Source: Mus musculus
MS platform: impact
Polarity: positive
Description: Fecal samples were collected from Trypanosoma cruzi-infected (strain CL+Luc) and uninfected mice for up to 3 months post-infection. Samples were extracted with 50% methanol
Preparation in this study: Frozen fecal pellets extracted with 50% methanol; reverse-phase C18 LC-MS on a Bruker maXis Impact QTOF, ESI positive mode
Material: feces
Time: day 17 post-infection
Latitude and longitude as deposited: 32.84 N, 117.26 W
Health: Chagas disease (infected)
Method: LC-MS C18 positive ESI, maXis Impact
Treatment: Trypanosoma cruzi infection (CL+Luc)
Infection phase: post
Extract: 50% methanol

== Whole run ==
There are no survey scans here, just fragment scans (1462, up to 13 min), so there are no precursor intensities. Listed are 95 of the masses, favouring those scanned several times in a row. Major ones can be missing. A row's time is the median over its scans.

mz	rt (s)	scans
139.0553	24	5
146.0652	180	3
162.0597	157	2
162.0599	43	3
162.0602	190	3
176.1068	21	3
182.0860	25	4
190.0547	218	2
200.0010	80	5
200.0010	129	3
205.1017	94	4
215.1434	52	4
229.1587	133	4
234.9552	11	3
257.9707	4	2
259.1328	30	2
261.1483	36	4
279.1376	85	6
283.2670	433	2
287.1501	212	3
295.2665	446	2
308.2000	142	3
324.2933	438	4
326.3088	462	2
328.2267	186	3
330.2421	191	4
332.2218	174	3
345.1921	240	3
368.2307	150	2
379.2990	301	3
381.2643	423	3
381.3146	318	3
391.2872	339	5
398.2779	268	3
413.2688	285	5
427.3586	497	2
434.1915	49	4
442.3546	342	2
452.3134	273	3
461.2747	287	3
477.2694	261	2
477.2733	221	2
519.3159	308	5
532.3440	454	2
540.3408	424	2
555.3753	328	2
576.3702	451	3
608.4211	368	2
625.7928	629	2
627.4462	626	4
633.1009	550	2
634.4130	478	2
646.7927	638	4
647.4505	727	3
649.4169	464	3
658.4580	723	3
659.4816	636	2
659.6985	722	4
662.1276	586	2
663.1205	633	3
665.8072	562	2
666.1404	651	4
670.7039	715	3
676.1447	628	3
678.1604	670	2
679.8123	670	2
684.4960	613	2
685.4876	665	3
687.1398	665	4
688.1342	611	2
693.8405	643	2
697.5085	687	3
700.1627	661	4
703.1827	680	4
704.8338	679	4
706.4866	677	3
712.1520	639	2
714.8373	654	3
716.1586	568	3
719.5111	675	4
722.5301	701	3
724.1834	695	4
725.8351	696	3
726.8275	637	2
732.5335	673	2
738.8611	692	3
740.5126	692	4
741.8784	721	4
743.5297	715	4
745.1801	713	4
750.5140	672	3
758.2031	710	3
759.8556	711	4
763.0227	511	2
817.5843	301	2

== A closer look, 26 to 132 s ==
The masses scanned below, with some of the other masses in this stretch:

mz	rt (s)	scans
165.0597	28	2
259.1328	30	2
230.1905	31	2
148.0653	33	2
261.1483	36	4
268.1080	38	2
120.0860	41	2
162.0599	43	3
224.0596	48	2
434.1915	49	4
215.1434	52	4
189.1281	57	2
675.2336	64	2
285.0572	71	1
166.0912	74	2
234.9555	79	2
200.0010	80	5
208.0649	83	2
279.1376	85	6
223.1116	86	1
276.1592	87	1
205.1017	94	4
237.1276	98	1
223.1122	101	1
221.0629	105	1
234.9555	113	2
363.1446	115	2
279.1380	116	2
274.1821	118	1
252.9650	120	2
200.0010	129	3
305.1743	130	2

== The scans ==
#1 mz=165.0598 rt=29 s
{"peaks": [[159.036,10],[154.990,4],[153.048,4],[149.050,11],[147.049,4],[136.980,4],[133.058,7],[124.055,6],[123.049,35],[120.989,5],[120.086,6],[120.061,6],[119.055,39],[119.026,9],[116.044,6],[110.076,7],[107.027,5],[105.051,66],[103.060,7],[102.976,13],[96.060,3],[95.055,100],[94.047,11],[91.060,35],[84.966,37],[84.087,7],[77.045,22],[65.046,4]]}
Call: Reads as inorganic or metal-containing ion. A better scan would help confirm this. (p = 0.67)

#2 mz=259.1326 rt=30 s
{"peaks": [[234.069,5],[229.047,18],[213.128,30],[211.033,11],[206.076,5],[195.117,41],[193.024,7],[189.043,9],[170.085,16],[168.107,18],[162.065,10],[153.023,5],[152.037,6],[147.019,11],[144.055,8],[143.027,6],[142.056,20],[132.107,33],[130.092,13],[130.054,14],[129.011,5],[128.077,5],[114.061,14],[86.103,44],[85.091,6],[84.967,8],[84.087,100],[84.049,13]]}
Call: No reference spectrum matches. Formula: undetermined. Mass differences fit CH2O2 to 213.128, CH2O2 + H2O to 195.117.

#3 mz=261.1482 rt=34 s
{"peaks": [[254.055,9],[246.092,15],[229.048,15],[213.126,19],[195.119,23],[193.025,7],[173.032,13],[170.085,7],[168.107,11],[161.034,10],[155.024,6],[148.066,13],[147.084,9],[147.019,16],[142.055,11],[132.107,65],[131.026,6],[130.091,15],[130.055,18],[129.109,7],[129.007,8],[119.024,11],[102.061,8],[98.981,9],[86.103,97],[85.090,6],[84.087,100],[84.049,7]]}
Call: Ion formula probably C11H21N2O5+. A better scan would help confirm this. Much of the strong signal is not assigned to this ion.

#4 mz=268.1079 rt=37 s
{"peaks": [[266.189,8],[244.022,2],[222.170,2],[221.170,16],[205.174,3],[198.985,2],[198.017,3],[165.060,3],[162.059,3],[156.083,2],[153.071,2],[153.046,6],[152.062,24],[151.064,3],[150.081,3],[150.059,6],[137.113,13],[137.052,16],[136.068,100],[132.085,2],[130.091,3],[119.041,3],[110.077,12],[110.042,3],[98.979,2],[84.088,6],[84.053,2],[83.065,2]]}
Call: Ion formula probably C10H14N5O4+. A better scan would help confirm this. Much of the strong signal is not assigned to this ion.

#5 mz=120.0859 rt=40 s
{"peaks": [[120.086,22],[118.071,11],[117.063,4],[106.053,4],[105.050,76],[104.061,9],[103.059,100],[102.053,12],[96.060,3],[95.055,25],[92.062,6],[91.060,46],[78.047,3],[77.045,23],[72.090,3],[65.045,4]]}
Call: Ion formula probably C5H14NS+. The call may need more than this one scan. Much of the strong signal is not assigned to this ion.

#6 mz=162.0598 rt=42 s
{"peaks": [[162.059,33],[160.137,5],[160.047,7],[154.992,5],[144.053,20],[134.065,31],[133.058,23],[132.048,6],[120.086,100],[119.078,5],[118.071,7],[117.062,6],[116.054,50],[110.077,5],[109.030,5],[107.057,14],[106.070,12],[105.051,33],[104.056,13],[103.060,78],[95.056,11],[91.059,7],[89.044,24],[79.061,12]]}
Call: Ion formula probably C6H12NO2S+. A better scan would help confirm this. Much of the strong signal is not assigned to this ion.

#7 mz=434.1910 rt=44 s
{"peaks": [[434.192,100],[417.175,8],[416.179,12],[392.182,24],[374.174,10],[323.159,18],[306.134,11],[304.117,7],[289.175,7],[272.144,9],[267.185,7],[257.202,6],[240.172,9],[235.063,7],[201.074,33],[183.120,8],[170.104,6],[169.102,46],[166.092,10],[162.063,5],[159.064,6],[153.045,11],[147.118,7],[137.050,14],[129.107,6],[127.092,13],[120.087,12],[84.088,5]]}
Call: Ion C17H32N5O4S2+, likely [M+H]+ of C17H31N5O4S2; structure open. A better scan would help confirm this. (p = 0.81).
Annotated peaks: 147.118 C11H15+; 166.092 C6H16NO2S+; 169.102 C13H13+; 183.120 C11H19S+; 201.074 C13H13S+; 240.172 C12H22N3O2+; 272.144 C12H22N3O2S+; 304.117 C12H22N3O2S2+; 306.134 C12H24N3O2S2+; 323.159 C12H27N4O2S2+; 392.182 C15H30N5O3S2+ (C2H2O lost); 416.179 C17H30N5O3S2+ (H2O lost); 434.192 C17H32N5O4S2+ precursor

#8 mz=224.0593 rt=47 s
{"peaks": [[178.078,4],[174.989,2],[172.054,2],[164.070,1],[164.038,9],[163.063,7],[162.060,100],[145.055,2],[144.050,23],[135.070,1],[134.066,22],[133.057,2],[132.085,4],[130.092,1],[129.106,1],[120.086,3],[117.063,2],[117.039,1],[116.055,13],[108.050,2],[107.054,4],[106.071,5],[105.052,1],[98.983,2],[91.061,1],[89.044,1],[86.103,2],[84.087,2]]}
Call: Ion formula probably C7H14NO5S+. Another ion of the same compound would help confirm this. (p = 0.67).
Annotated peaks: 116.055 C5H10NS+; 134.066 C5H12NOS+ (C2H2O4 lost); 144.050 C6H10NOS+ (CH4O4 lost); 162.060 C6H12NO2S+ (CH2O3 lost); 164.038 C5H10NO3S+ (C2H4O2 lost)

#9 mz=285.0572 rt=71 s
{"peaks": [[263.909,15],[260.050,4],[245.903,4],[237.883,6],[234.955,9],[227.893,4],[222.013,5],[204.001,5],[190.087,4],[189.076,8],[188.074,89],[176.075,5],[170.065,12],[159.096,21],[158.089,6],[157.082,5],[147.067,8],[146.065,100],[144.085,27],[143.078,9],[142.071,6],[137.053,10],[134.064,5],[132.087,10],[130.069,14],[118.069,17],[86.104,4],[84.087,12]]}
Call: Composition C11H13N2O5S+; not identified further. Much of the strong signal is not assigned to this ion.

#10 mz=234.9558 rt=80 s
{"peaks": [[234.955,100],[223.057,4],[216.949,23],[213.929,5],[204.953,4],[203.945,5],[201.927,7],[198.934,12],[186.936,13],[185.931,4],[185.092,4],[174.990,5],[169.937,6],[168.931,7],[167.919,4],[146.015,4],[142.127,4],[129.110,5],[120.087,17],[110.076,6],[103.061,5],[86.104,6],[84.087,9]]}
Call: Reads as inorganic or metal-containing ion. (p = 0.80)

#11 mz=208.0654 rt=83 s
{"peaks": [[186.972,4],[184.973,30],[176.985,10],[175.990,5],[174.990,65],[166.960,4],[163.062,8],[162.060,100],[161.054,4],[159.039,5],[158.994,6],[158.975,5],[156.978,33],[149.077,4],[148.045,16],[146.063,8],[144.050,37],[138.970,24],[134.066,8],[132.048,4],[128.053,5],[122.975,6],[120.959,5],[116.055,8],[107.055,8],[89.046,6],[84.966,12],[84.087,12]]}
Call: Ion C7H14NO4S+, likely [M+H]+ of C7H13NO4S; structure open. Much of the strong signal is not assigned to this ion.

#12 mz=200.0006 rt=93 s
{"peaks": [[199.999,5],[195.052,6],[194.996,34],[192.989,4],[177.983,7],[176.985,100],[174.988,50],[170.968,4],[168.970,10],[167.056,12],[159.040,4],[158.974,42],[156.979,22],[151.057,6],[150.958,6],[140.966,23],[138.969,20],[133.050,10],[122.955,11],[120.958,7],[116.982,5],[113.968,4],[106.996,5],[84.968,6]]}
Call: Reads as inorganic or metal-containing ion. (p = 0.80)

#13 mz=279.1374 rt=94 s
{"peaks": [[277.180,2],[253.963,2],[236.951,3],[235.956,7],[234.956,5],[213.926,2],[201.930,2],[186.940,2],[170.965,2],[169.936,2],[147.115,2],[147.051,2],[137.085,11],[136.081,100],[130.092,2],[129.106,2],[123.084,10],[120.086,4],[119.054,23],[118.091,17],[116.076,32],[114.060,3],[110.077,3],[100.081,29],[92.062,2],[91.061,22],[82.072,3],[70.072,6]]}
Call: Ion formula probably C14H19N2O4+. A better scan would help confirm this. Much of the strong signal is not assigned to this ion.

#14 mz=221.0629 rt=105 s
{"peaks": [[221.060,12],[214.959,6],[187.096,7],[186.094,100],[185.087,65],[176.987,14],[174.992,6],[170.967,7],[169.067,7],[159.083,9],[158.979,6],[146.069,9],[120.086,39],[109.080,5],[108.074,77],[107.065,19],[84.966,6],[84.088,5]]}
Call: Ion formula probably C9H15Cl2N2+. A better scan would help confirm this. (p = 0.68).
Annotated peaks: 185.087 C9H14ClN2+ (HCl lost); 221.060 C9H15Cl2N2+ precursor

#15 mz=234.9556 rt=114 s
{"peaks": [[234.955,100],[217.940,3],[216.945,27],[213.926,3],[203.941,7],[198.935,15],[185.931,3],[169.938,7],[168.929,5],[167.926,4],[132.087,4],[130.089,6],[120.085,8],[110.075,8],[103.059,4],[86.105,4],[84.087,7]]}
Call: Reads as inorganic or metal-containing ion. (p = 0.80)

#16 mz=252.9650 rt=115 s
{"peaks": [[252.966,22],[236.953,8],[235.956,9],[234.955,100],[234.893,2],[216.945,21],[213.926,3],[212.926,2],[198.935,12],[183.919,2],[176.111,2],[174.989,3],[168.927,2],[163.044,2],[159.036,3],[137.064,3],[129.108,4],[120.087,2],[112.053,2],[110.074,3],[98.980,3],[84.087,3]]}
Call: Reads as inorganic or metal-containing ion. (p = 0.80)

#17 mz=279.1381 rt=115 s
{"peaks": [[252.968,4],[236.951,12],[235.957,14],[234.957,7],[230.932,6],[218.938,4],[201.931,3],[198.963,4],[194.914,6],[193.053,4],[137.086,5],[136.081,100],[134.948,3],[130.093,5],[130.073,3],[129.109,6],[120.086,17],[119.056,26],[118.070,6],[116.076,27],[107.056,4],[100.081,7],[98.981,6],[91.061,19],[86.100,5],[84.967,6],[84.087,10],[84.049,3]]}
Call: Ion formula probably C14H19N2O4+. A better scan would help confirm this. Much of the strong signal is not assigned to this ion.

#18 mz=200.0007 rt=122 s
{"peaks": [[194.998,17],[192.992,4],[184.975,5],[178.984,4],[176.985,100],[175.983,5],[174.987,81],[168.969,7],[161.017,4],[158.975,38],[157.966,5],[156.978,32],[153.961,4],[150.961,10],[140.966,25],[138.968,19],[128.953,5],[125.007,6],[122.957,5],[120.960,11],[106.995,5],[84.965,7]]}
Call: Reads as inorganic or metal-containing ion. (p = 0.80)

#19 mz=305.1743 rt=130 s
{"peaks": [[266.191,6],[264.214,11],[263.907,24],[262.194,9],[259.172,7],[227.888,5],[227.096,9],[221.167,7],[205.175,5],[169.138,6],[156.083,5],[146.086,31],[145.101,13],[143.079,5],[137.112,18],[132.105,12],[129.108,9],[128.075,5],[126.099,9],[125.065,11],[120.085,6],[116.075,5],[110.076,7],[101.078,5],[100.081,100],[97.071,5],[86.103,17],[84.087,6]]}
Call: Ion formula probably C13H25N2O6+. A better scan would help confirm this. Much of the strong signal is not assigned to this ion.

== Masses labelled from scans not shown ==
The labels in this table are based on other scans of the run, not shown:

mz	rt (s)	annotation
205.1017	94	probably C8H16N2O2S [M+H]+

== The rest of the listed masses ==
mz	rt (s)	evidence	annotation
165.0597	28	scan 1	probably an inorganic or metal-containing ion
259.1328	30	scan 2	no label
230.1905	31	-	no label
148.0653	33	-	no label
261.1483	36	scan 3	tentatively C11H21N2O5+ (the spectrum may be mixed)
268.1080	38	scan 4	tentatively C10H14N5O4+ (the spectrum may be mixed)
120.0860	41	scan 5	tentatively C5H14NS+ (the spectrum may be mixed)
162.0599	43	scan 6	tentatively C6H12NO2S+ (the spectrum may be mixed)
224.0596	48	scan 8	tentatively C7H14NO5S+
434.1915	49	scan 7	probably C17H31N5O4S2 [M+H]+
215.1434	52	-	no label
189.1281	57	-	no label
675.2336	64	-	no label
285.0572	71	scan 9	probably C11H13N2O5S+ (the spectrum may be mixed)
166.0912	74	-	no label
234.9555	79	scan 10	probably an inorganic or metal-containing ion
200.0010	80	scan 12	probably an inorganic or metal-containing ion
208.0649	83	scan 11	probably C7H13NO4S [M+H]+ (the spectrum may be mixed)
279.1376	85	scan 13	tentatively C14H19N2O4+ (the spectrum may be mixed)
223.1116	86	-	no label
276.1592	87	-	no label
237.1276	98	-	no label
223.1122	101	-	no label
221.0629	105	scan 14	tentatively C9H15Cl2N2+
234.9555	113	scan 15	probably an inorganic or metal-containing ion
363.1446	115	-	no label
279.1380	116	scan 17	tentatively C14H19N2O4+ (the spectrum may be mixed)
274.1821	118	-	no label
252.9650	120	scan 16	probably an inorganic or metal-containing ion
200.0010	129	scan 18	probably an inorganic or metal-containing ion
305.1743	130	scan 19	tentatively C13H25N2O6+ (the spectrum may be mixed)